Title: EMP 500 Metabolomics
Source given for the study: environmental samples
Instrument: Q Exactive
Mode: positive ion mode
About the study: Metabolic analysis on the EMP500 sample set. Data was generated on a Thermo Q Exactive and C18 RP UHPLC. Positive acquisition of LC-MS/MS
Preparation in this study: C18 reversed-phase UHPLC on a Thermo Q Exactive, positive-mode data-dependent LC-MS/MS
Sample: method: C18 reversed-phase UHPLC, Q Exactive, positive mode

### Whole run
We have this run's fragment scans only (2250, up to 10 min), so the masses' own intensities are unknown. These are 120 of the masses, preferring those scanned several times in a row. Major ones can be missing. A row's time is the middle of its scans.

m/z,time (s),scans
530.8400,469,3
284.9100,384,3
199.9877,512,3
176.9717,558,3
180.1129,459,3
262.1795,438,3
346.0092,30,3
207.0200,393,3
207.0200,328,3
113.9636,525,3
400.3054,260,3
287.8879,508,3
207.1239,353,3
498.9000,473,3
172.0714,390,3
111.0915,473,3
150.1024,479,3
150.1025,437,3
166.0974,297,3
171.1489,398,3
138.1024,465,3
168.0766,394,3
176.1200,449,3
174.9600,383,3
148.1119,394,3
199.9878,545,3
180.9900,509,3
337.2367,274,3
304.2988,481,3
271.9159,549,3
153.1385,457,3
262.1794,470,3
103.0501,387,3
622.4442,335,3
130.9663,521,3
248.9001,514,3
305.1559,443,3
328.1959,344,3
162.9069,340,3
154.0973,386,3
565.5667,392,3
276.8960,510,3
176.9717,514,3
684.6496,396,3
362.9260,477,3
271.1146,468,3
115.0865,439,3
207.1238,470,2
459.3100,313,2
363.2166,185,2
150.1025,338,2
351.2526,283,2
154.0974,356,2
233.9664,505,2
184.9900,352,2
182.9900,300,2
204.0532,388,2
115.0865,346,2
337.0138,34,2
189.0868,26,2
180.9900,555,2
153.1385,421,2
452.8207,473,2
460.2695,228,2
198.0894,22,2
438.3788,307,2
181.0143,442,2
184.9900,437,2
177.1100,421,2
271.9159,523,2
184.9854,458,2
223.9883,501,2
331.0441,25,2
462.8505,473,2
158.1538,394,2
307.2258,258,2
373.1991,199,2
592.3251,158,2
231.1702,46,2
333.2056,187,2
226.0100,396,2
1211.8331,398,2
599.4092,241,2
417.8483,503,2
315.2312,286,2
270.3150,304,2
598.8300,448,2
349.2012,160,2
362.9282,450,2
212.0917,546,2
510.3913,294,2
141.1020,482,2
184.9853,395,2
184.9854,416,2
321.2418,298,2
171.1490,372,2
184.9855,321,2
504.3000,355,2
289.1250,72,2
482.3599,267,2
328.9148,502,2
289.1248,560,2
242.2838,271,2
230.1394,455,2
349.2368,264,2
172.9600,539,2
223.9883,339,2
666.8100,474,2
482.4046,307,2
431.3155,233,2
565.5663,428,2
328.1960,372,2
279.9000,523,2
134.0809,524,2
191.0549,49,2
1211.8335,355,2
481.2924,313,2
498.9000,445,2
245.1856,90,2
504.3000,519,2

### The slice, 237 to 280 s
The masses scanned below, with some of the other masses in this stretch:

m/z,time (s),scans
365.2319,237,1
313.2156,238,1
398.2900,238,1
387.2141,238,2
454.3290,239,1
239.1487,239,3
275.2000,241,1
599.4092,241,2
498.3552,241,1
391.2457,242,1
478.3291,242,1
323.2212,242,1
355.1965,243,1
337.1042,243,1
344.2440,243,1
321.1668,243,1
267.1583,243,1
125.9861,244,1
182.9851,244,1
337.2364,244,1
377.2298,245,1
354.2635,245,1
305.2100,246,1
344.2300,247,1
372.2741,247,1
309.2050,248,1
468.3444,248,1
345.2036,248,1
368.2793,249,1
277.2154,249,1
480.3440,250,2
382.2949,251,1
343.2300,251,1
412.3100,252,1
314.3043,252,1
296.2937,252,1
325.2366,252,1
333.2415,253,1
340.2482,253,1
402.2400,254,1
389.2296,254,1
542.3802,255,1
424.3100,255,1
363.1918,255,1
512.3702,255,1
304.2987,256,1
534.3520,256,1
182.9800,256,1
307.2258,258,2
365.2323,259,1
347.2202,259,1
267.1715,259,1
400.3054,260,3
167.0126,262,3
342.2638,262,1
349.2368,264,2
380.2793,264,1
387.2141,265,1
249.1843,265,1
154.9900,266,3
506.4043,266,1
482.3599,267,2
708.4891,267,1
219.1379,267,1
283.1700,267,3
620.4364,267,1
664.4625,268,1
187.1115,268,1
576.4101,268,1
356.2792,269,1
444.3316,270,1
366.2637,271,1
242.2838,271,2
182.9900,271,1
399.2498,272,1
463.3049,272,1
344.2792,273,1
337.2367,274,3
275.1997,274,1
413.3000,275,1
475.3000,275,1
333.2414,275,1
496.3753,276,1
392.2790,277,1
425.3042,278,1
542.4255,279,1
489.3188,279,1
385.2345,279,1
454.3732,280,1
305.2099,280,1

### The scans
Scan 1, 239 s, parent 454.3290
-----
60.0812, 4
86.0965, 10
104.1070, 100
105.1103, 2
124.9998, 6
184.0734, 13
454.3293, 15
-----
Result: Likely the lipid LPC O-14:0 (C22H48NO6P, [M+H]+). Estimated probability 0.81.
Assigned peaks: m/z 454.3293 precursor | m/z 184.0734 C5H15NO4P+ | m/z 124.9998 C2H6O4P+ | m/z 104.1070 C5H14NO+ | m/z 86.0965 C5H12N+

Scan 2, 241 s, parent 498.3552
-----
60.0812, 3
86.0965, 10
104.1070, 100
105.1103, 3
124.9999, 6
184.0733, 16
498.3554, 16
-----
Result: C24H53NO7P+; most likely C24H52NO7P as [M+H]+. No structure assigned. Estimated probability 0.98.
Assigned peaks: m/z 498.3554 precursor | m/z 184.0733 C5H15NO4P+ | m/z 124.9999 C2H6O4P+ | m/z 104.1070 C5H14NO+ | m/z 86.0965 C5H12N+

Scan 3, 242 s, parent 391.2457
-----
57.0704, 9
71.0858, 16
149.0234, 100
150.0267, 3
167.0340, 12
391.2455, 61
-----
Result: C21H36NaO5+; most likely C21H36O5 as [M+Na]+. No structure assigned. A better scan would help confirm this. Estimated probability 0.86.
Assigned peaks: m/z 391.2455 precursor | m/z 167.0340 C8H7O4+ | m/z 149.0234 C8H5O3+ | m/z 71.0858 C5H11+ | m/z 57.0704 C4H9+

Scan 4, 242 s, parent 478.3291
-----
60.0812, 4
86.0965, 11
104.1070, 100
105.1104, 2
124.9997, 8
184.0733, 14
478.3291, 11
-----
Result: Likely the lipid LPC O-16:2 (C24H48NO6P, [M+H]+). Estimated probability 0.80.
Assigned peaks: m/z 478.3291 precursor | m/z 184.0733 C5H15NO4P+ | m/z 124.9997 C2H6O4P+ | m/z 104.1070 C5H14NO+ | m/z 86.0965 C5H12N+ | m/z 60.0812 C3H10N+

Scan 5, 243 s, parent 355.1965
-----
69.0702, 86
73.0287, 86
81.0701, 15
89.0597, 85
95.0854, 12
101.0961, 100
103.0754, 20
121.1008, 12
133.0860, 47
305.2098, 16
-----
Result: C15H31O9+; most likely C15H30O9 as [M+H]+. No structure assigned. A better scan would help confirm this. Estimated probability 0.78.
Assigned peaks: m/z 133.0860 C6H13O3+ | m/z 121.1008 C9H13+ | m/z 103.0754 C5H11O2+ | m/z 101.0961 C6H13O+ | m/z 95.0854 C7H11+ | m/z 89.0597 C4H9O2+ | m/z 81.0701 C6H9+ | m/z 73.0287 C3H5O2+ | m/z 69.0702 C5H9+
Candidates for C15H30O9 [M+H]+, with the chance of each: O=COCCOCCOCCOCCOCCOCCOCCO (in silico), p=0.09 | O=C(O)CCOCCOCCOCCOCCOCCOCCO, p=0.03 | something else, p=0.88

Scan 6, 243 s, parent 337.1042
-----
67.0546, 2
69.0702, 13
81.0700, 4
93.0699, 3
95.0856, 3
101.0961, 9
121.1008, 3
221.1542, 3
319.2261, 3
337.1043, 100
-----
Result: C18H18NaO5+; most likely C18H18O5 as [M+Na]+. No structure assigned. A better scan would help confirm this. Estimated probability 0.72.
Assigned peaks: m/z 337.1043 precursor | m/z 121.1008 C9H13+ | m/z 101.0961 C6H13O+ | m/z 95.0856 C7H11+ | m/z 93.0699 C7H9+ | m/z 81.0700 C6H9+ | m/z 69.0702 C5H9+ | m/z 67.0546 C5H7+

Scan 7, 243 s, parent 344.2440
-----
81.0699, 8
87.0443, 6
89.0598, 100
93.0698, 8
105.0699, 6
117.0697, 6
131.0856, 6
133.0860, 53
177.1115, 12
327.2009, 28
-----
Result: Best ion formula, uncertain: C18H34NO5+. A better scan would help confirm this. Estimated probability 0.78.
Assigned peaks: m/z 131.0856 C10H11+ | m/z 117.0697 C9H9+ | m/z 105.0699 C8H9+ | m/z 93.0698 C7H9+ | m/z 87.0443 C4H7O2+ | m/z 81.0699 C6H9+

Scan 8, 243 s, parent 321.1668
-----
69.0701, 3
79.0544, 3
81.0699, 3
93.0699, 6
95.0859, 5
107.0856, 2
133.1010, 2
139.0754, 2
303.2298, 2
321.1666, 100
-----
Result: Best ion formula, uncertain: C16H26NaO5+. Estimated probability 0.61.
Assigned peaks: m/z 321.1666 precursor | m/z 139.0754 C8H11O2+ | m/z 133.1010 C10H13+ | m/z 107.0856 C8H11+ | m/z 95.0859 C7H11+ | m/z 93.0699 C7H9+ | m/z 81.0699 C6H9+ | m/z 79.0544 C6H7+ | m/z 69.0701 C5H9+

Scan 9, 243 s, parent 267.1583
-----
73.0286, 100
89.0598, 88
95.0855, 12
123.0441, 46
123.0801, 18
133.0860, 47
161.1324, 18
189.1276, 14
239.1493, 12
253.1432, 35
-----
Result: C15H23O4+; most likely C15H22O4 as [M+H]+. No structure assigned. Estimated probability 0.84.
Assigned peaks: m/z 253.1432 C14H21O4+ (loss of CH2) | m/z 189.1276 C13H17O+ (loss of C2H6O3) | m/z 161.1324 C12H17+ | m/z 123.0801 C8H11O+ | m/z 123.0441 C7H7O2+ | m/z 95.0855 C7H11+ | m/z 73.0286 C3H5O2+

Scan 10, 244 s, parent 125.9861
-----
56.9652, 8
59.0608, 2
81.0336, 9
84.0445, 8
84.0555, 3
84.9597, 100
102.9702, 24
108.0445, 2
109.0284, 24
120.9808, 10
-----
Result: Likely calcium adduct ion: CaC3H4NO2+. Estimated probability 0.65.

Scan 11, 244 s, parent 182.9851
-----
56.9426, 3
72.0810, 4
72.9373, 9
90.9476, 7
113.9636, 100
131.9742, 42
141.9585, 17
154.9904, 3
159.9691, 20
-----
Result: Likely inorganic or metal-containing ion. Estimated probability 0.80.

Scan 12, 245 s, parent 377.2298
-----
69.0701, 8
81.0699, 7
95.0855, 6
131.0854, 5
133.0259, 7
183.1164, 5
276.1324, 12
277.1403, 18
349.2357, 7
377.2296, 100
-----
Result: C20H34NaO5+; most likely C20H34O5 as [M+Na]+. No structure assigned. Estimated probability 0.77.
Assigned peaks: m/z 377.2296 precursor | m/z 349.2357 C19H34NaO4+ (loss of CO) | m/z 277.1403 C14H22NaO4+ | m/z 276.1324 C14H21NaO4+• | m/z 183.1164 C14H15+ | m/z 133.0259 C6H6NaO2+ | m/z 131.0854 C10H11+ | m/z 95.0855 C7H11+ | m/z 81.0699 C6H9+ | m/z 69.0701 C5H9+
Candidates for C20H34O5 [M+Na]+, with the chance of each: alprostadil, CCCCCC(O)C=CC1C(O)CC(=O)C1CCCCCCC(=O)O, p=0.13 | Prostaglandin H1, CCCCCC(O)C=CC1C2CC(OO2)C1CCCCCCC(=O)O, p=0.06 | something else, p=0.81

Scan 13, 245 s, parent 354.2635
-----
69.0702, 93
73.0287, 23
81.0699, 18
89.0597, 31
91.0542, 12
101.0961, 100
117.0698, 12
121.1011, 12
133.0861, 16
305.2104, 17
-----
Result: C20H36NO4+; most likely C20H32O4 as [M+NH4]+. No structure assigned. A better scan would help confirm this. Estimated probability 0.82.
Assigned peaks: m/z 305.2104 C19H29O3+ | m/z 121.1011 C9H13+ | m/z 117.0698 C9H9+ | m/z 101.0961 C6H13O+ | m/z 91.0542 C7H7+ | m/z 81.0699 C6H9+ | m/z 73.0287 C3H5O2+ | m/z 69.0702 C5H9+
Candidates for C20H32O4 [M+NH4]+, with the chance of each: Prostaglandin A1, CCCCCC(O)C=CC1C=CC(=O)C1CCCCCCC(=O)O, p=0.25 | Prostaglandin F2-alpha 1,11-lactone, CCCCCC(O)C=CC1C2CC(O)C1CC=CCCCC(=O)O2, p=0.06 | something else, p=0.69

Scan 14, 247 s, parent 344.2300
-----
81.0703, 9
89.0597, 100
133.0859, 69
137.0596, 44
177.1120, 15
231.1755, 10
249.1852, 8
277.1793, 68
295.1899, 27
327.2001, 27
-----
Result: Best ion formula, uncertain: C18H31N3NaO2+. Estimated probability 0.59.
Assigned peaks: m/z 249.1852 C16H25O2+ (loss of C2H6N3Na) | m/z 231.1755 C16H23O+ | m/z 137.0596 C8H9O2+ | m/z 81.0703 C6H9+

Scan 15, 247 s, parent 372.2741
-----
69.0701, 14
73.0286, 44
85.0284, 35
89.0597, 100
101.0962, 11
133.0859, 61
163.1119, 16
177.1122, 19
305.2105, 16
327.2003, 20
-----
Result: Comes out with scan 12, and together they fit one molecule, C20H34O5, as [M+Na]+ there and [M+NH4]+ here. So this ion is probably C20H38NO5+.
Assigned peaks: m/z 305.2105 C19H29O3+ | m/z 163.1119 C11H15O+ | m/z 101.0962 C6H13O+ | m/z 85.0284 C4H5O2+ | m/z 73.0286 C3H5O2+ | m/z 69.0701 C5H9+

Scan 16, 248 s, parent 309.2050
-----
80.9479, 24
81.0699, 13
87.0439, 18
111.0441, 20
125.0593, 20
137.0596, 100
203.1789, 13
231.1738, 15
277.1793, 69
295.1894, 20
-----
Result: C18H29O4+; most likely C18H28O4 as [M+H]+. No structure assigned. Estimated probability 0.77.
Assigned peaks: m/z 295.1894 C17H27O4+ (loss of CH2) | m/z 277.1793 C17H25O3+ (loss of CH4O) | m/z 231.1738 C16H23O+ (loss of C2H6O3) | m/z 203.1789 C15H23+ | m/z 137.0596 C8H9O2+ | m/z 125.0593 C7H9O2+ | m/z 111.0441 C6H7O2+ | m/z 87.0439 C4H7O2+ | m/z 81.0699 C6H9+

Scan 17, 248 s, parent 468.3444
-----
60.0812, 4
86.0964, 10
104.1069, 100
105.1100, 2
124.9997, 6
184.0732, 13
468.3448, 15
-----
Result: Likely the lipid LPC O-15:0 (C23H50NO6P, [M+H]+). Estimated probability 0.84.
Assigned peaks: m/z 468.3448 precursor | m/z 184.0732 C5H15NO4P+ | m/z 124.9997 C2H6O4P+ | m/z 104.1069 C5H14NO+ | m/z 86.0964 C5H12N+ | m/z 60.0812 C3H10N+

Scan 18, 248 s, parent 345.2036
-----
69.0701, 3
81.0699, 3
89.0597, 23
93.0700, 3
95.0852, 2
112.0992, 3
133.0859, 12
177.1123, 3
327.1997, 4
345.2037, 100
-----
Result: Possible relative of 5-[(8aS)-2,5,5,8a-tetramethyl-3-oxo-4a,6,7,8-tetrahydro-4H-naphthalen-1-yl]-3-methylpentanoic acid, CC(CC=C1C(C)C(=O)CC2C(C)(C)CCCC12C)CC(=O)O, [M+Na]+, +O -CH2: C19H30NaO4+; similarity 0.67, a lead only. By mass alone: 133.0859 C6H13O3+, 95.0852 C7H11+, 93.0700 C7H9+, 89.0597 C4H9O2+, 81.0699 C6H9+, 69.0701 C5H9+. Often a marker: 133.0859 (polyethylene glycol unit), 89.0597 (polyethylene glycol unit); isomers are possible.

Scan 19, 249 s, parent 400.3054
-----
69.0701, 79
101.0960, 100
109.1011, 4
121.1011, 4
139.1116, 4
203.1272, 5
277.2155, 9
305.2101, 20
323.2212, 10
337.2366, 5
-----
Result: C22H42NO5+; most likely C22H38O5 as [M+NH4]+. No structure assigned. Estimated probability 0.77.
Assigned peaks: m/z 337.2366 C20H33O4+ | m/z 323.2212 C19H31O4+ | m/z 305.2101 C19H29O3+ | m/z 203.1272 C10H19O4+ | m/z 101.0960 C6H13O+ | m/z 69.0701 C5H9+

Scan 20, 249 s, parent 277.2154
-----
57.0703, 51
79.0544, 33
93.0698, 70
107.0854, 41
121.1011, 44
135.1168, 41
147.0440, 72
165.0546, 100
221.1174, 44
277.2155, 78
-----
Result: The ion is C18H29O2+. Estimated probability 1.00.
Assigned peaks: m/z 277.2155 precursor | m/z 135.1168 C10H15+ | m/z 121.1011 C9H13+ | m/z 107.0854 C8H11+ | m/z 93.0698 C7H9+ | m/z 79.0544 C6H7+ | m/z 57.0703 C4H9+

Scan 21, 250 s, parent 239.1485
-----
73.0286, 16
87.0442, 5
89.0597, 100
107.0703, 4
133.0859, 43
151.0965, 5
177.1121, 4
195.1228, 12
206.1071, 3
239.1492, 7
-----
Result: [M+H]+ of C10H22O6, probably pentaethylene glycol, OCCOCCOCCOCCOCCO. Estimated probability 0.88.
Assigned peaks: m/z 239.1492 precursor | m/z 195.1228 C8H19O5+ (loss of C2H4O) | m/z 177.1121 C8H17O4+ (piece *CCOCCOCCOCCO) | m/z 151.0965 C6H15O4+ (piece *OCCOCCOCCO) | m/z 133.0859 C6H13O3+ (piece *CCOCCOCCO) | m/z 107.0703 C4H11O3+ (piece *OCCOCCO) | m/z 89.0597 C4H9O2+ (piece *CCOCCO) | m/z 87.0442 C4H7O2+ | m/z 73.0286 C3H5O2+
Candidates for C10H22O6 [M+H]+, with the chance of each: pentaethylene glycol, OCCOCCOCCOCCOCCO, p=0.88 | something else, p=0.12

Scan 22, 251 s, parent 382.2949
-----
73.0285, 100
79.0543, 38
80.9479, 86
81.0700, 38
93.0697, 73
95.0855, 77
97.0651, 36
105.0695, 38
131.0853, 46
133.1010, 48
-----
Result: Best ion formula, uncertain: C22H40NO4+. Estimated probability 0.86.
Assigned peaks: m/z 133.1010 C10H13+ | m/z 131.0853 C10H11+ | m/z 105.0695 C8H9+ | m/z 97.0651 C6H9O+ | m/z 95.0855 C7H11+ | m/z 93.0697 C7H9+ | m/z 81.0700 C6H9+ | m/z 79.0543 C6H7+ | m/z 73.0285 C3H5O2+

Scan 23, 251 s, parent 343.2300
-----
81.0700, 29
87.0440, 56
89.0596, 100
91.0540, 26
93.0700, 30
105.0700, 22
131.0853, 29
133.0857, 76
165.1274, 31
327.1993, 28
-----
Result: By mass alone: 165.1274 C11H17O+, 131.0853 C10H11+, 105.0700 C8H9+, 93.0700 C7H9+, 91.0540 C7H7+, 89.0596 C4H9O2+, 87.0440 C4H7O2+, 81.0700 C6H9+. Often a marker: 91.0540 (benzyl or tropylium), 89.0596 (polyethylene glycol unit); isomers are possible.

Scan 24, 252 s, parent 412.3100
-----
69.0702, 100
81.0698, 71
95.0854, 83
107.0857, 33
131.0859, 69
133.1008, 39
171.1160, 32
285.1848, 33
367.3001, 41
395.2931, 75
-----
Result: By mass alone: 171.1160 C13H15+, 133.1008 C10H13+, 131.0859 C10H11+, 107.0857 C8H11+, 95.0854 C7H11+, 81.0698 C6H9+, 69.0702 C5H9+.

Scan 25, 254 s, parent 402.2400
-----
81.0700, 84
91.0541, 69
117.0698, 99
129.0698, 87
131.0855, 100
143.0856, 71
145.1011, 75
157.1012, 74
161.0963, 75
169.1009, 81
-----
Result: Best ion formula, uncertain: C21H37ClNO4+. Estimated probability 0.64.
Assigned peaks: m/z 169.1009 C13H13+ | m/z 161.0963 C11H13O+ | m/z 157.1012 C12H13+ | m/z 145.1011 C11H13+ | m/z 143.0856 C11H11+ | m/z 131.0855 C10H11+ | m/z 129.0698 C10H9+ | m/z 117.0698 C9H9+ | m/z 91.0541 C7H7+ | m/z 81.0700 C6H9+

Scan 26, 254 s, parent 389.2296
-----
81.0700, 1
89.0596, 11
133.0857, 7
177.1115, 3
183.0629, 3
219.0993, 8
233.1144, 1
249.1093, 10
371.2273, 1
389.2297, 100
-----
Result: Best ion formula, uncertain: C21H34NaO5+. Estimated probability 0.62.
Assigned peaks: m/z 389.2297 precursor | m/z 249.1093 C12H18NaO4+ | m/z 233.1144 C12H18NaO3+ | m/z 219.0993 C11H16NaO3+ | m/z 183.0629 C7H12NaO4+ | m/z 81.0700 C6H9+

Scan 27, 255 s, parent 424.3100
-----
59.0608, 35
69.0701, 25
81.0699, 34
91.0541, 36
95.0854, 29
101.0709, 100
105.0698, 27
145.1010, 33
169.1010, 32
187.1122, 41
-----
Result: Candidate ion formulas, none certain: C22H42N5OS+ 0.20. By mass alone: 169.1010 C13H13+, 145.1010 C11H13+, 105.0698 C8H9+, 101.0709 C4H9N2O+, 95.0854 C7H11+, 91.0541 C7H7+, 81.0699 C6H9+, 69.0701 C5H9+, 59.0608 C2H7N2+. Often a marker: 91.0541 (benzyl or tropylium); isomers are possible.

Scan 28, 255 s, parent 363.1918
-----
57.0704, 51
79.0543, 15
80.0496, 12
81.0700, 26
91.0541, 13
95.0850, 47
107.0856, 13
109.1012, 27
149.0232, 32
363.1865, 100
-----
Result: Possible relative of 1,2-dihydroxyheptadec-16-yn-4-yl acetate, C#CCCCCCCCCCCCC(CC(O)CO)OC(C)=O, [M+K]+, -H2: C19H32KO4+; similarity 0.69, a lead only. Candidate ion formulas, none certain: C17H32O6P+ 0.30; C19H27N2O5+ 0.20. By mass alone: 109.1012 C8H13+, 107.0856 C8H11+, 95.0850 C7H11+, 91.0541 C7H7+, 81.0700 C6H9+, 80.0496 C5H6N+, 79.0543 C6H7+, 57.0704 C4H9+. Often a marker: 91.0541 (benzyl or tropylium); isomers are possible.

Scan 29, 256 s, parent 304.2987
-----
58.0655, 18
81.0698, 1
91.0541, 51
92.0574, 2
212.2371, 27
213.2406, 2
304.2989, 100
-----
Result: Likely Benzododecinium, CCCCCCCCCCCC[N+](C)(C)Cc1ccccc1 or a close isomer (C21H38N, [M]+). Estimated probability 0.70. Class: Benzene and substituted derivatives.
Assigned peaks: m/z 304.2989 precursor | m/z 212.2371 C14H30N+ (loss of C7H8) | m/z 91.0541 C7H7+ | m/z 58.0655 C3H8N+

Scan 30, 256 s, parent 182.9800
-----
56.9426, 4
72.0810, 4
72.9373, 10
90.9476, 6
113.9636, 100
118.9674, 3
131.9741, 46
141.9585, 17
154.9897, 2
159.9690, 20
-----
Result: Likely inorganic or metal-containing ion. Estimated probability 0.80.

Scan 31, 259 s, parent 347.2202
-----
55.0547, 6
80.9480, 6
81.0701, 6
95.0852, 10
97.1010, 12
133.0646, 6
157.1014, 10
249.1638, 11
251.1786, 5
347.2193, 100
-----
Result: C19H32NaO4+; most likely C19H32O4 as [M+Na]+. No structure assigned. A better scan would help confirm this. Estimated probability 0.71.
Assigned peaks: m/z 347.2193 precursor | m/z 251.1786 C19H23+ | m/z 157.1014 C12H13+ | m/z 133.0646 C9H9O+ | m/z 97.1010 C7H13+ | m/z 95.0852 C7H11+ | m/z 81.0701 C6H9+ | m/z 55.0547 C4H7+

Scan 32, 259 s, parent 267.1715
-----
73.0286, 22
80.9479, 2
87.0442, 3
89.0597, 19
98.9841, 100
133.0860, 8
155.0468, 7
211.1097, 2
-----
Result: Candidate ion formulas, none certain: C12H28O4P+ 0.74; C14H28KO2+ 0.21. If right, neutral C12H27O4P, [M+H]+. If C12H28O4P+: assigned product ions: 155.0468 C4H12O4P+, 98.9841 H4O4P+.

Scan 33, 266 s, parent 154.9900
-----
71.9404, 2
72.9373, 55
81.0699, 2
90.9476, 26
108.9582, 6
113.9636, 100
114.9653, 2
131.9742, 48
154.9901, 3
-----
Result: Likely inorganic or metal-containing ion. Estimated probability 0.80.

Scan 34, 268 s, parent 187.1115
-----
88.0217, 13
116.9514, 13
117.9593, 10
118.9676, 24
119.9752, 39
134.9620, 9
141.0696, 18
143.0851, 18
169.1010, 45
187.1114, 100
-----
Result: The ion is C13H15O+. A better scan would help confirm this.

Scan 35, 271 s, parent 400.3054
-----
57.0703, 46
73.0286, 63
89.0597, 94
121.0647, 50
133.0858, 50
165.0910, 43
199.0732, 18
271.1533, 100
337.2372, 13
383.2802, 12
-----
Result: [M+NH4]+ of C22H38O5, probably Triton X-45(n=4), CC(C)(C)CC(C)(C)c1ccc(OCCOCCOCCOCCO)cc1. Estimated probability 0.76.
Assigned peaks: m/z 383.2802 C22H39O5+ (loss of NH3) | m/z 337.2372 C20H33O4+ (piece *OCCOCCOCCOc1ccc(C(C)(C)CC(C)(C)C)cc1) | m/z 271.1533 C14H23O5+ (piece *c1ccc(OCCOCCOCCOCCO)cc1) | m/z 165.0910 C10H13O2+ | m/z 121.0647 C8H9O+ | m/z 73.0286 C3H5O2+ | m/z 57.0703 C4H9+ (piece *C(C)(C)C)
Candidates for C22H38O5 [M+NH4]+, with the chance of each: Triton X-45(n=4), CC(C)(C)CC(C)(C)c1ccc(OCCOCCOCCOCCO)cc1, p=0.76 | something else, p=0.24

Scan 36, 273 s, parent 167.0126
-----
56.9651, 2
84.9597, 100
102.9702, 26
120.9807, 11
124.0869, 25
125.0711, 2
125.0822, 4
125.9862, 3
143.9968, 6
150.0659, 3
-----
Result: Likely calcium adduct ion: CaC5H7N2O2+. Estimated probability 0.89.

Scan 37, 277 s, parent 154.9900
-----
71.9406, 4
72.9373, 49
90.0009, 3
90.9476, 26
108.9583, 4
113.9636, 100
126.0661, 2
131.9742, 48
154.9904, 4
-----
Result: Likely inorganic or metal-containing ion. Estimated probability 0.80.

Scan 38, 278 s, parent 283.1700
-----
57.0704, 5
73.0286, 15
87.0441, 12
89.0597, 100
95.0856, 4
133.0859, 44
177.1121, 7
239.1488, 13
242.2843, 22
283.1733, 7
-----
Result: Best ion formula, uncertain: C19H23O2+. Possibly formed in the source. Estimated probability 0.86.
Assigned peaks: m/z 95.0856 C7H11+ | m/z 87.0441 C4H7O2+ | m/z 73.0286 C3H5O2+ | m/z 57.0704 C4H9+

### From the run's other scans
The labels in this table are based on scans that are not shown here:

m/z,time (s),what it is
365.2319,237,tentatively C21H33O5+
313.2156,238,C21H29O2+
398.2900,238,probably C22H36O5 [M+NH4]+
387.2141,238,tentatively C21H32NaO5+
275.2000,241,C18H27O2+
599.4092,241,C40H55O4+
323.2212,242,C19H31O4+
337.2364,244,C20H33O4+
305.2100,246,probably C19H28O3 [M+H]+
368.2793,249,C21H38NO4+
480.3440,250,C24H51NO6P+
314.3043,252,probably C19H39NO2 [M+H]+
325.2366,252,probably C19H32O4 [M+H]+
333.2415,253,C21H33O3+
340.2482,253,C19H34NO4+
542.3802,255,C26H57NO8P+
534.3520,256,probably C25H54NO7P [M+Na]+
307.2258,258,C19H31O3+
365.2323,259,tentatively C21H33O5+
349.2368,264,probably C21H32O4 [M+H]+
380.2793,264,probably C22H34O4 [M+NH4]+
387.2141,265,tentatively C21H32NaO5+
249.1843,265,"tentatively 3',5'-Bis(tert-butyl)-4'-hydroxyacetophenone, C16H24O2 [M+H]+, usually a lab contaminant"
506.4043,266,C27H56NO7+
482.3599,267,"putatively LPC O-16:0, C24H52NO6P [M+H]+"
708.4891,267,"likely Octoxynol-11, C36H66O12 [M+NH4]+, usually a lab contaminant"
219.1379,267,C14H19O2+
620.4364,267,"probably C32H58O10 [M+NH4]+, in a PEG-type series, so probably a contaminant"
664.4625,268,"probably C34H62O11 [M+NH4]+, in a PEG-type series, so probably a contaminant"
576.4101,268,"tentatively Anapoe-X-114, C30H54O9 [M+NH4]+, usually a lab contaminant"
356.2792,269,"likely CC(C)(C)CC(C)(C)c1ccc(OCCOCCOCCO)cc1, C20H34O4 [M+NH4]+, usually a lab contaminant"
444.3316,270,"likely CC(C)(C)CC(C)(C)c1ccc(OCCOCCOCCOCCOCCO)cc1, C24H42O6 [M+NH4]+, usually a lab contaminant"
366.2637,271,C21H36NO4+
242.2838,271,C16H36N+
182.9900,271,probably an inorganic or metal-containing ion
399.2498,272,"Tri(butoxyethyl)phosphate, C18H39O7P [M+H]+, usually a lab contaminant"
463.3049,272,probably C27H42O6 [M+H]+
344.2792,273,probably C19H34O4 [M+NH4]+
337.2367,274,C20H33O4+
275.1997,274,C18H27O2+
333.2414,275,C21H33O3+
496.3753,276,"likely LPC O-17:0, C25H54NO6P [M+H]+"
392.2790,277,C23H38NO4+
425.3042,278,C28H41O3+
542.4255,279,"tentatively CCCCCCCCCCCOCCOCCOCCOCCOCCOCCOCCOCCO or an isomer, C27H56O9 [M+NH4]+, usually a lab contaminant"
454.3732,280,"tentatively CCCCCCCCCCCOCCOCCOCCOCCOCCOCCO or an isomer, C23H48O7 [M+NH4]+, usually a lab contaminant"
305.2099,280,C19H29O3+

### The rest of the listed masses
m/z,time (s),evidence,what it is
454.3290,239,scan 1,"likely LPC O-14:0, C22H48NO6P [M+H]+"
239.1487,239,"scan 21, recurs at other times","likely pentaethylene glycol, C10H22O6 [M+H]+, usually a lab contaminant (perhaps background, or a peak's tail)"
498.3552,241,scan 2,probably C24H52NO7P [M+H]+
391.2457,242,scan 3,probably C21H36O5 [M+Na]+
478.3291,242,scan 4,"likely LPC O-16:2, C24H48NO6P [M+H]+"
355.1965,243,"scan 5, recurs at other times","probably C15H30O9 [M+H]+ (perhaps background, or a peak's tail)"
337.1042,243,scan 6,probably C18H18O5 [M+Na]+
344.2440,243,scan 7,tentatively C18H34NO5+
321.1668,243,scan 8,tentatively C16H26NaO5+
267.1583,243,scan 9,probably C15H22O4 [M+H]+
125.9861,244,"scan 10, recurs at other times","probably a calcium adduct ion (perhaps background, or a peak's tail)"
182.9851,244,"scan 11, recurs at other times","probably an inorganic or metal-containing ion (perhaps background, or a peak's tail)"
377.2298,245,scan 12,probably C20H34O5 [M+Na]+
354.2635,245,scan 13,probably C20H32O4 [M+NH4]+
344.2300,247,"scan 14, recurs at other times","tentatively C18H31N3NaO2+ (perhaps background, or a peak's tail)"
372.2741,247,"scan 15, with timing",probably [M+NH4]+ of the molecule that gives 377.2298 (C20H34O5)
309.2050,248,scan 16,probably C18H28O4 [M+H]+
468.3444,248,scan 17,"likely LPC O-15:0, C23H50NO6P [M+H]+"
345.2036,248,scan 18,unlabelled
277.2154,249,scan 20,C18H29O2+
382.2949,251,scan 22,tentatively C22H40NO4+
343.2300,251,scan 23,unlabelled
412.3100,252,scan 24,unlabelled
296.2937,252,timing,probably [M+H-H2O]+ of the molecule that gives 314.3043 (C19H39NO2)
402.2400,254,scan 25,tentatively C21H37ClNO4+
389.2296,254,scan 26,tentatively C21H34NaO5+
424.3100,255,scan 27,unlabelled
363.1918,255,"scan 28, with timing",probably [M+K]+ of the molecule that gives 325.2366 (C19H32O4)
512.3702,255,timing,probably [M+H]+ of the molecule that gives 534.3520 (C25H54NO7P)
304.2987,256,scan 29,"likely Benzododecinium or an isomer, C21H38N [M]+, usually a lab contaminant"
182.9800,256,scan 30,probably an inorganic or metal-containing ion
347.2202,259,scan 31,probably C19H32O4 [M+Na]+
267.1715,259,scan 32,unlabelled
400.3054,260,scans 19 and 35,"likely Triton X-45(n=4), C22H38O5 [M+NH4]+, usually a lab contaminant"
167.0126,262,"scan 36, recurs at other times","probably a calcium adduct ion (perhaps background, or a peak's tail)"
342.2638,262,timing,probably [M+NH4]+ of the molecule that gives 347.2202 (C19H32O4)
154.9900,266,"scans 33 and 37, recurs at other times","probably an inorganic or metal-containing ion (perhaps background, or a peak's tail)"
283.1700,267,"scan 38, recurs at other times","tentatively C19H23O2+ (perhaps background, or a peak's tail)"
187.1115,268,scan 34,probably C13H15O+
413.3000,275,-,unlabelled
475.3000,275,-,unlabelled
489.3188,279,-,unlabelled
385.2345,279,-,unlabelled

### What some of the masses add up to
- At 245 s, 2 masses probably come from one molecule, C20H34O5: 377.2298 [M+Na]+ and 372.2741 [M+NH4]+.
- At 252 s, 2 masses probably come from one molecule, C19H39NO2: 314.3043 [M+H]+ and 296.2937 [M+H-H2O]+.
- At 252 s, 2 masses probably come from one molecule, C19H32O4: 325.2366 [M+H]+ and 363.1918 [M+K]+.
- At 256 s, 2 masses probably come from one molecule, C25H54NO7P: 534.3520 [M+Na]+ and 512.3702 [M+H]+.
- At 259 s, 2 masses probably come from one molecule, C19H32O4: 347.2202 [M+Na]+ and 342.2638 [M+NH4]+.